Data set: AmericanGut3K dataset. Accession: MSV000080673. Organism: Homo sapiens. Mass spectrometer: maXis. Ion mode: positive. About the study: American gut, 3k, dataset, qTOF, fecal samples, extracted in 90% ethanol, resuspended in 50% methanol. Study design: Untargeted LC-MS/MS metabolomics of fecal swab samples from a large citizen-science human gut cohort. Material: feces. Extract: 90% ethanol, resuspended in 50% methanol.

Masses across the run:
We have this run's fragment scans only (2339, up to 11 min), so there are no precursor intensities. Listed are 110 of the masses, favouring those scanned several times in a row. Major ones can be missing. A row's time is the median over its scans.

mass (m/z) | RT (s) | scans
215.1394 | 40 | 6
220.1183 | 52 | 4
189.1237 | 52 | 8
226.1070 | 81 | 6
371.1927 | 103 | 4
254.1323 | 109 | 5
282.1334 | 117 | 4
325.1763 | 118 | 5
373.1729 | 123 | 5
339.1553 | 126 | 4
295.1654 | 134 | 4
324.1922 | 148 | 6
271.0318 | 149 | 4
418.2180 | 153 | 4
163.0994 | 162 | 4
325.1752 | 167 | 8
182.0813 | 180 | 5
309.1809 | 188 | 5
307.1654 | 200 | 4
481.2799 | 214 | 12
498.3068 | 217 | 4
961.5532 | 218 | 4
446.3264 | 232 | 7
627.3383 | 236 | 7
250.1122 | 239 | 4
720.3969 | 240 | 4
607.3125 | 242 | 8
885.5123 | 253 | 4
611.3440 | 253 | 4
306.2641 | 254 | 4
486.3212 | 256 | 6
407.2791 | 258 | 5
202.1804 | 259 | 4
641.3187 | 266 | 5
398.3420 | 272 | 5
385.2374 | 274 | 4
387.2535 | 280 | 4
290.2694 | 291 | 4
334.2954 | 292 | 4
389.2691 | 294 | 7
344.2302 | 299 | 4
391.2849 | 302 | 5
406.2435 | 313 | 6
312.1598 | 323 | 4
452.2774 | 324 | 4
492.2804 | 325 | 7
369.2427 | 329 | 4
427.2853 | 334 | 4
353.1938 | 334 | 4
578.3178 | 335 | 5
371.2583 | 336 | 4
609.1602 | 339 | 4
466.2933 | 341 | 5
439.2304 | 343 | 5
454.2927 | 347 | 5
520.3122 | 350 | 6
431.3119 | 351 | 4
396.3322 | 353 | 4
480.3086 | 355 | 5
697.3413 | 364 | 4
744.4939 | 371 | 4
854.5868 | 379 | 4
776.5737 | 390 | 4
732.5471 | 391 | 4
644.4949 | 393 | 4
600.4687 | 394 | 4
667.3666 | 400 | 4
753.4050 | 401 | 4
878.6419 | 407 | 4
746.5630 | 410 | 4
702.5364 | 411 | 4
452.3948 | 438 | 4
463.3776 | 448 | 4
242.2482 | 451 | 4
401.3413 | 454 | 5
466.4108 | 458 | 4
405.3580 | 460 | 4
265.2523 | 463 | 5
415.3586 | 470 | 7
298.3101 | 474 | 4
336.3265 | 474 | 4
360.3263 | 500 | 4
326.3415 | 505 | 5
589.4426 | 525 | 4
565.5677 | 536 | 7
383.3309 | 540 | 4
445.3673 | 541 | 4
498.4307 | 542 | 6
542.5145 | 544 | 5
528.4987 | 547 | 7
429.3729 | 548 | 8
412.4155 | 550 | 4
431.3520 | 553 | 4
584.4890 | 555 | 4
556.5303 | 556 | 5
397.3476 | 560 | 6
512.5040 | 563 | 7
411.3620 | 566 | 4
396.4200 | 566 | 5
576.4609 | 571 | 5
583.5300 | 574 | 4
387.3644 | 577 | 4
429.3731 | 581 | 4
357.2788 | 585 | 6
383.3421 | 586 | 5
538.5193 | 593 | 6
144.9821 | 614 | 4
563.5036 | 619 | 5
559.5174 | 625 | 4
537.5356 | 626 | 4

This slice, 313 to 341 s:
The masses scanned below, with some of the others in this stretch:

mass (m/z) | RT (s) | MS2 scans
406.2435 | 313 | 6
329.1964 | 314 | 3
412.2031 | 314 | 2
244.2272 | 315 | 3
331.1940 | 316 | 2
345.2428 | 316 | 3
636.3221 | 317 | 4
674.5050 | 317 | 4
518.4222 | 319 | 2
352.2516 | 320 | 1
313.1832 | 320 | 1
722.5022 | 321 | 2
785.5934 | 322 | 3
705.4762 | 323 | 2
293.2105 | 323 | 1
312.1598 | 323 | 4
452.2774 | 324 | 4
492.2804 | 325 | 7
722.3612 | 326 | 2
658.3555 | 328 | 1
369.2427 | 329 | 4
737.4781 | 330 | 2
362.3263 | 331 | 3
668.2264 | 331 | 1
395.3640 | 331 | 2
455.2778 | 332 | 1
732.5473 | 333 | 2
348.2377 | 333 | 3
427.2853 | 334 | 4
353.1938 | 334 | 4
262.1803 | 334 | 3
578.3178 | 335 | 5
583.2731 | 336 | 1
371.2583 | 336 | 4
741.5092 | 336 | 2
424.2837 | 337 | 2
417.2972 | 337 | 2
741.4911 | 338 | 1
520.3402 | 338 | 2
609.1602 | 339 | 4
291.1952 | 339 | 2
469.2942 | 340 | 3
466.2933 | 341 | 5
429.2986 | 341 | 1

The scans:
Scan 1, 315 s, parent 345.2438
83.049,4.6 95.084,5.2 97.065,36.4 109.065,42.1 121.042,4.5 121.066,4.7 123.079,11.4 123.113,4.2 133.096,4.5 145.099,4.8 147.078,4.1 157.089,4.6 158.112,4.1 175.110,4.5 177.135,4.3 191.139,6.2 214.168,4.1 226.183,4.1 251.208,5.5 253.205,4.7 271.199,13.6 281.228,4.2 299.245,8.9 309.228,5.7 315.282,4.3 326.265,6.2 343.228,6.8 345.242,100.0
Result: Ion formula C22H33O3+; adduct and structure open. This scan alone may not settle the call.

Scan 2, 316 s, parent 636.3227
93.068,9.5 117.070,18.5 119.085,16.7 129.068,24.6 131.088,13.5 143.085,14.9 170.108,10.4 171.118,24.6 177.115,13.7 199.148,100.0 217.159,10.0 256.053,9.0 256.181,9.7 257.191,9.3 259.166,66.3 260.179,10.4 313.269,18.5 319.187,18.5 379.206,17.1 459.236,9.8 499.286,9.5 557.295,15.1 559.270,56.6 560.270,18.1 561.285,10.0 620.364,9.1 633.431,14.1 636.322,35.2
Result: Low-mass fragments fit 143.085 C11H11+, 119.085 C9H11+, 117.070 C9H9+.

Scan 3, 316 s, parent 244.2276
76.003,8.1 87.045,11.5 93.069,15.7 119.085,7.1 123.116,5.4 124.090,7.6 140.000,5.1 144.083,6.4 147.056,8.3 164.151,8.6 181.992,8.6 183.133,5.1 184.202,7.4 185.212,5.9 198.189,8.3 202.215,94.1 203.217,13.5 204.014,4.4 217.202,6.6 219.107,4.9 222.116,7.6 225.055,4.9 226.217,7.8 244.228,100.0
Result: Ion formula C14H30NO2+; adduct and structure open. This scan alone may not settle the call.

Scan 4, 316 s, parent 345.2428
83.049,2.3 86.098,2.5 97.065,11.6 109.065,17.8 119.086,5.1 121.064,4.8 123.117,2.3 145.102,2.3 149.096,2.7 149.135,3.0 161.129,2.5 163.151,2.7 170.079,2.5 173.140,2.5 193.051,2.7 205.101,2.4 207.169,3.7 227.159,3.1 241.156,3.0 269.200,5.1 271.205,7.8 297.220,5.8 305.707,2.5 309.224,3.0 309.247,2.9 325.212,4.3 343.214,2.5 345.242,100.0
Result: Low-mass fragments fit 173.140 C7H17N4O+, 149.096 C10H13O+, 145.102 C11H13+, 123.117 C9H15+, 97.065 C6H9O+, 83.049 C5H7O+.

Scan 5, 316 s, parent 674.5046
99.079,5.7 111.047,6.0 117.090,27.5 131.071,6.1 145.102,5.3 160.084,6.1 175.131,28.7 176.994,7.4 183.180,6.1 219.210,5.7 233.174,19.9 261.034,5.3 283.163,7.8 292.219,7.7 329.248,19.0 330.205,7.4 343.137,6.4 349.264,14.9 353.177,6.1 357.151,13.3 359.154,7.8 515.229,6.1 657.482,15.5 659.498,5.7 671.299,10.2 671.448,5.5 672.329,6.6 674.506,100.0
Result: Ion formula C33H72NO12+; adduct and structure open. This scan alone may not settle the call.

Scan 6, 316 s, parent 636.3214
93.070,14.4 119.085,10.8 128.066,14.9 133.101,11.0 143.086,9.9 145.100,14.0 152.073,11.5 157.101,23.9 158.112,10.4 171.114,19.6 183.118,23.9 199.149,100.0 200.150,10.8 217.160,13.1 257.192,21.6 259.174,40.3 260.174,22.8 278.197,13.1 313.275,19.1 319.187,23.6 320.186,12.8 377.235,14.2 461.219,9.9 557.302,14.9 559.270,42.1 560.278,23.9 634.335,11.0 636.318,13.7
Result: Low-mass fragments fit 157.101 C12H13+, 143.086 C11H11+, 133.101 C10H13+, 119.085 C9H11+, 93.070 C7H9+.

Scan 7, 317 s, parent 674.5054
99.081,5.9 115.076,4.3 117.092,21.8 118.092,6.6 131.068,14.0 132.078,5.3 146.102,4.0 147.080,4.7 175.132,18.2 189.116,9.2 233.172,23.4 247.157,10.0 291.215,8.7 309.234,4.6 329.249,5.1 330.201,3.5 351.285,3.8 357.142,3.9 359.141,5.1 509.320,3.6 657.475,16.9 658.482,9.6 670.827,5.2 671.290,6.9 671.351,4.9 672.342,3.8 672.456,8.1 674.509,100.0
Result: Ion formula C33H72NO12+; adduct and structure open. This scan alone may not settle the call.

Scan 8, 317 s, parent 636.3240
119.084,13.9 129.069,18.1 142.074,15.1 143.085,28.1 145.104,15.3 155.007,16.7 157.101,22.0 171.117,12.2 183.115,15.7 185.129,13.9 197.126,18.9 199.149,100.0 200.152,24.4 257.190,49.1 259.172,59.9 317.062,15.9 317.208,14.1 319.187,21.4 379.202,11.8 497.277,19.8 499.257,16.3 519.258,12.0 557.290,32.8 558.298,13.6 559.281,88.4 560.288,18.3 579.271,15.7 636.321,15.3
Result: Low-mass fragments fit 171.117 C13H15+, 157.101 C12H13+, 143.085 C11H11+, 129.069 C10H9+.

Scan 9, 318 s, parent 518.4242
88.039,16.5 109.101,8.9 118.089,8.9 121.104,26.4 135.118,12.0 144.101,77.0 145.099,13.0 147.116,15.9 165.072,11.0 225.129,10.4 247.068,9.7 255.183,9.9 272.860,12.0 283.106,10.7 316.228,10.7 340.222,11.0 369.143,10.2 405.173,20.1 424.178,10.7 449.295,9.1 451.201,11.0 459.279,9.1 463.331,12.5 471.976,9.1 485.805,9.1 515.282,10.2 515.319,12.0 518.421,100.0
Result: Low-mass fragments fit 109.101 C8H13+, 88.039 C3H6NO2+.

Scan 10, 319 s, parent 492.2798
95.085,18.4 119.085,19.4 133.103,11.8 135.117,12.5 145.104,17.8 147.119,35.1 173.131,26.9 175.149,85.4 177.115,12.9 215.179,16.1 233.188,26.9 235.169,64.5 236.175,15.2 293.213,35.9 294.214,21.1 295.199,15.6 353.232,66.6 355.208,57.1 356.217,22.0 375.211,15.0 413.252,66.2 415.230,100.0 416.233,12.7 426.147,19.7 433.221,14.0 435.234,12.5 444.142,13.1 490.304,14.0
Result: Best ion formula, uncertain: C23H42NO10+. This scan alone may not settle the call.

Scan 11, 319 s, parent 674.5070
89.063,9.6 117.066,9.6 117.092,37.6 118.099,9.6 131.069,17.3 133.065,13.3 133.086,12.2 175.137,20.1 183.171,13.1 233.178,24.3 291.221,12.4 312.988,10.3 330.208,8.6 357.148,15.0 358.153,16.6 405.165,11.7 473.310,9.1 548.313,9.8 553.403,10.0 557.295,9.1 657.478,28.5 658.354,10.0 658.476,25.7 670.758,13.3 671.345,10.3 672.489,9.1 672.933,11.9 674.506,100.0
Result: Ion formula C33H72NO12+; adduct and structure open. This scan alone may not settle the call.

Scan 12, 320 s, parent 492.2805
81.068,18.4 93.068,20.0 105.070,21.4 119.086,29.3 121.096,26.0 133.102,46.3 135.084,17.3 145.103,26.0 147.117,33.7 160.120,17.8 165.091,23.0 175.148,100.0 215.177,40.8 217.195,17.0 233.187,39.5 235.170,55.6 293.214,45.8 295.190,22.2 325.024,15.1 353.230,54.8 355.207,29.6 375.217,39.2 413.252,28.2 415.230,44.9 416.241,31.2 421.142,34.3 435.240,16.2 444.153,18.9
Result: Ion formula C23H42NO10+; adduct and structure open.

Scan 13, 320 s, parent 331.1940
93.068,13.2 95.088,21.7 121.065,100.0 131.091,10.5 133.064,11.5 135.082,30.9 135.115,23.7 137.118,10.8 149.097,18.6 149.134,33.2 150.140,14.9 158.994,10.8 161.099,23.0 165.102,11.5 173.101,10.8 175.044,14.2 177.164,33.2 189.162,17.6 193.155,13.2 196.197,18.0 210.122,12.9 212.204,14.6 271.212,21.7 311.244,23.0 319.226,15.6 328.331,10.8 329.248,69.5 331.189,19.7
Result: Low-mass fragments fit 121.065 C8H9O+.

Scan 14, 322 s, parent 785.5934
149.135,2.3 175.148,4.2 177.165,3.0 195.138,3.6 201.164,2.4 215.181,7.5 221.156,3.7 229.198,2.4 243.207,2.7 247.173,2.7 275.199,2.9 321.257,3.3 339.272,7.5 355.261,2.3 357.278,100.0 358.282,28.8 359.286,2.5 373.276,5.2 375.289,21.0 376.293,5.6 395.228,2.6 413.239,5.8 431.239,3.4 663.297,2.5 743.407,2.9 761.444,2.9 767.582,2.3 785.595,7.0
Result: Ion formula C48H81O8+; adduct and structure open. This scan alone may not settle the call. Estimated probability 0.98.
Peak formulas, by exact mass:
175.148: C13H19+
357.278: C24H37O2+
373.276: C24H37O3+
375.289: C24H39O3+
785.595: precursor

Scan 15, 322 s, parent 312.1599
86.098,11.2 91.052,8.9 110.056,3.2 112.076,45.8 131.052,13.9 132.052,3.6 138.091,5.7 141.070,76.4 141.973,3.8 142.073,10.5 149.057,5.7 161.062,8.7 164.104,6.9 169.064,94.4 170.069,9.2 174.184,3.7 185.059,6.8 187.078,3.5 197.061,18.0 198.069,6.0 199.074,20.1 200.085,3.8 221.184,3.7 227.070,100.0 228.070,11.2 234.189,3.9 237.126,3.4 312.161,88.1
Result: [M+H]+ of C19H21NO3; best candidate, uncertain: Piperettine, O=C(C=CC=CC=Cc1ccc2c(c1)OCO2)N1CCCCC1. This scan alone may not settle the call. Estimated probability 0.66.
Peak formulas, by exact mass:
112.076: C6H10NO+
138.091: C8H12NO+
141.070: C11H9+
185.059: C12H9O2+
227.070: C14H11O3+ loss of C5H11N
312.161: precursor
Possible structures for C19H21NO3 [M+H]+ (probability):
0.66 Piperettine, O=C(C=CC=CC=Cc1ccc2c(c1)OCO2)N1CCCCC1
0.34 not listed

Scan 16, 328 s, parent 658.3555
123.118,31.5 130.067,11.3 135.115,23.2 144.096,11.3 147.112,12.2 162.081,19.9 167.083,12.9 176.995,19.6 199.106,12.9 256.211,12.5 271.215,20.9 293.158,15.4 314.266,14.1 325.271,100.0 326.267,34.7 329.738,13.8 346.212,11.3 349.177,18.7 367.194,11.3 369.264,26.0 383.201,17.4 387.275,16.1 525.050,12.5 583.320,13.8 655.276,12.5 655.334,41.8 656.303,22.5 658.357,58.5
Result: Low-mass fragments fit 147.112 C6H15N2O2+.

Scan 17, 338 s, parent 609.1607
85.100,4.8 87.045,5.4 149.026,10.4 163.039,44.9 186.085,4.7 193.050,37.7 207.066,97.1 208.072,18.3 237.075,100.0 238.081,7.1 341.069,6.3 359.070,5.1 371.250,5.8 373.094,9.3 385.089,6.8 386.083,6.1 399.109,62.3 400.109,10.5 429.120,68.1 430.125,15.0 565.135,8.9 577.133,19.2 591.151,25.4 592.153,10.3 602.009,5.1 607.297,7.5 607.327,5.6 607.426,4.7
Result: Likely formula C31H28O13 ([M+H]+, ion C31H29O13+). Estimated probability 0.95.
Peak formulas, by exact mass:
85.100: C6H13+
163.039: C9H7O3+
193.050: C10H9O4+
207.066: C11H11O4+
208.072: C11H12O4+•
237.075: C12H13O5+
373.094: C19H17O8+
399.109: C21H19O8+
400.109: C28H16O3+•
429.120: C22H21O9+
565.135: C29H25O12+ loss of C2H4O
577.133: C30H25O12+ loss of CH4O
591.151: C31H27O12+ loss of H2O

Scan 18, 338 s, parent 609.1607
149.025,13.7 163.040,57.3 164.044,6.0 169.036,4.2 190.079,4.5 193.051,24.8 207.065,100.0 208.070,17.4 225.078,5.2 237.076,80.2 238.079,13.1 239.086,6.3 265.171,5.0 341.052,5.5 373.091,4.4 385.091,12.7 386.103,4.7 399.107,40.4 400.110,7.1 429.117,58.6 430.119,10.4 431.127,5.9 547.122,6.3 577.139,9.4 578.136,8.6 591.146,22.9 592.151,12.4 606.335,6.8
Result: Likely formula C31H28O13 ([M+H]+, ion C31H29O13+). Estimated probability 0.95.
Peak formulas, by exact mass:
163.040: C9H7O3+
207.065: C11H11O4+
237.076: C12H13O5+
239.086: C19H11+
373.091: C19H17O8+
385.091: C20H17O8+
399.107: C21H19O8+
429.117: C22H21O9+
431.127: C29H19O4+
547.122: C29H23O11+ loss of C2H6O2

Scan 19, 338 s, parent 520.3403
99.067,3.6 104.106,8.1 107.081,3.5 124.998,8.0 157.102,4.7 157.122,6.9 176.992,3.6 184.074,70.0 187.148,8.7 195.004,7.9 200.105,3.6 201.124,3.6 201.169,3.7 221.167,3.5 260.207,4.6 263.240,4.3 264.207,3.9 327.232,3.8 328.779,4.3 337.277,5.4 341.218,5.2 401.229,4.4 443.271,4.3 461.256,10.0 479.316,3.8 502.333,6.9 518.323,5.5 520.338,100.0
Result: Level 3: LPC 18:2 | C26H50NO7P | [M+H]+.
Peak formulas, by exact mass:
104.106: C5H14NO+
157.102: C12H13+
157.122: C9H17O2+
184.074: C5H15NO4P+
187.148: C14H19+
200.105: C6H19NO4P+
520.338: precursor

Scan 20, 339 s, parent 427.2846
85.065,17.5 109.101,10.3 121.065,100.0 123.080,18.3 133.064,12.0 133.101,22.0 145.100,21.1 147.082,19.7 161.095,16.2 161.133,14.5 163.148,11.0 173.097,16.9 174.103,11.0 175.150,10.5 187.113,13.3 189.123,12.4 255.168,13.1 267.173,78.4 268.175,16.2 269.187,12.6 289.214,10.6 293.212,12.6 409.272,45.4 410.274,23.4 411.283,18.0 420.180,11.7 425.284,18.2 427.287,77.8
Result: Ion formula C27H39O4+; adduct and structure open. Estimated probability 0.90.
Peak formulas, by exact mass:
85.065: C5H9O+
109.101: C8H13+
121.065: C8H9O+
123.080: C8H11O+
133.064: C9H9O+
133.101: C10H13+
161.133: C12H17+
163.148: C12H19+
173.097: C12H13O+
174.103: C12H14O+•
187.113: C13H15O+
293.212: C18H29O3+
409.272: C27H37O3+ loss of H2O
Possible structures for C27H38O4 [M+H]+ (probability):
0.10 CC(CCCC(C)C1C(=O)CC2C3CCC4=CC(=O)C=CC4(C)C3CCC21C)C(=O)O
0.05 CC(C)CC(=O)C1(O)OCC23CCC4C(CCC5=CC(=O)C=CC54C)C2CCC3C1C
0.85 not listed

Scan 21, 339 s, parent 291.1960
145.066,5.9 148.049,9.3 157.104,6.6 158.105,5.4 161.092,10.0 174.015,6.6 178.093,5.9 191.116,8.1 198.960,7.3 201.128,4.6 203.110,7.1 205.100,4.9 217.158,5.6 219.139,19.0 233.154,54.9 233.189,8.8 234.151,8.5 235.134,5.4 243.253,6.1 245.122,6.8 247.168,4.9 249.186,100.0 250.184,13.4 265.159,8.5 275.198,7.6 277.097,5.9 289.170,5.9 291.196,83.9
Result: Ion formula C18H27O3+; adduct and structure open. Estimated probability 0.98.
Peak formulas, by exact mass:
145.066: C10H9O+
201.128: C14H17O+ loss of C4H10O2
217.158: C15H21O+ loss of C3H6O2
233.154: C15H21O2+ loss of C3H6O
233.189: C16H25O+ loss of C2H2O2
249.186: C16H25O2+ loss of C2H2O
291.196: precursor
Possible structures for C18H26O3 [M+H]+ (probability):
0.07 Octinoxate, CCCCC(CC)COC(=O)C=Cc1ccc(OC)cc1
0.03 COc1cc(C)c(OC(C)=O)c2c1C(C)CCC2C(C)C
0.90 not listed

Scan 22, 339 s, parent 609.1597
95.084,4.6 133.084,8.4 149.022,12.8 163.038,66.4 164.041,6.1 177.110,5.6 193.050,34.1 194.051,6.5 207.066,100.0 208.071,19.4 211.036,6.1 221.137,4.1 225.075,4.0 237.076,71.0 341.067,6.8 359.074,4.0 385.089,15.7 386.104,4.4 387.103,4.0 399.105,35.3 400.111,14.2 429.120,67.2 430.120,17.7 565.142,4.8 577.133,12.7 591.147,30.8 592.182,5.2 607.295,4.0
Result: Likely formula C31H28O13 ([M+H]+, ion C31H29O13+). Estimated probability 0.95.
Peak formulas, by exact mass:
163.038: C9H7O3+
193.050: C10H9O4+
207.066: C11H11O4+
237.076: C12H13O5+
341.067: C18H13O7+
429.120: C22H21O9+
430.120: C29H18O4+•
577.133: C30H25O12+ loss of CH4O

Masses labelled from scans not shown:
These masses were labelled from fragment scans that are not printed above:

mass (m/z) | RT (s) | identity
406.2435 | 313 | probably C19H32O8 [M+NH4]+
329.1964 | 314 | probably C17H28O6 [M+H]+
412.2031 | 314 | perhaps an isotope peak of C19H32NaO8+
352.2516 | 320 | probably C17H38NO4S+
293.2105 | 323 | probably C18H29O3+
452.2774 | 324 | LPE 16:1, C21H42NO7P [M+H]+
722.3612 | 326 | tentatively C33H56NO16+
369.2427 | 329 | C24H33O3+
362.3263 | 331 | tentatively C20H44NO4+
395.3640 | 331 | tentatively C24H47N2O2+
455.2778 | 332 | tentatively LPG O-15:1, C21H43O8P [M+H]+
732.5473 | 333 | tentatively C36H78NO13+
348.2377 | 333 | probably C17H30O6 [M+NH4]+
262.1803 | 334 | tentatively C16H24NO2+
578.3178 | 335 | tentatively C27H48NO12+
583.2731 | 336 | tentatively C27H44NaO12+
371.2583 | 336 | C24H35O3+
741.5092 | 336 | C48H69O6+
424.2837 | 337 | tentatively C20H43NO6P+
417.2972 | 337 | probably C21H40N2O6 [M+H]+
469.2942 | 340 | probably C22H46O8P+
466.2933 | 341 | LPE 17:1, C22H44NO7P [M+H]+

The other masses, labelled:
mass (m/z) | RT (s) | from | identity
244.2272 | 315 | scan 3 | probably C14H30NO2+
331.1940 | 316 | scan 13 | unassigned
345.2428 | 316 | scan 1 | probably C22H33O3+
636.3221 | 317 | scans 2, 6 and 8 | unassigned
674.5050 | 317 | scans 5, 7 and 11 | probably C33H72NO12+
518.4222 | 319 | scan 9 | unassigned
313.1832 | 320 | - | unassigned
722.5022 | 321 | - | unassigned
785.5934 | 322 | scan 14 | probably C48H81O8+
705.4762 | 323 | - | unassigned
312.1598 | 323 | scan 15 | tentatively Piperettine, C19H21NO3 [M+H]+
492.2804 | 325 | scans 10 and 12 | tentatively C23H42NO10+
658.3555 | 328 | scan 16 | unassigned
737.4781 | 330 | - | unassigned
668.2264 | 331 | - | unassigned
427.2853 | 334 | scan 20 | C27H39O4+
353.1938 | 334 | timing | probably [M+Na]+ of the molecule that gives 348.2377 (C17H30O6)
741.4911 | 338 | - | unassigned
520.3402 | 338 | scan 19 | LPC 18:2, C26H50NO7P [M+H]+
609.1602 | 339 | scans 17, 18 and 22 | probably C31H28O13 [M+H]+
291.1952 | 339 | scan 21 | C18H27O3+
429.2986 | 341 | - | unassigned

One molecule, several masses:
- At 333 s, 2 masses probably come from one molecule, C17H30O6: 348.2377 [M+NH4]+ and 353.1938 [M+Na]+.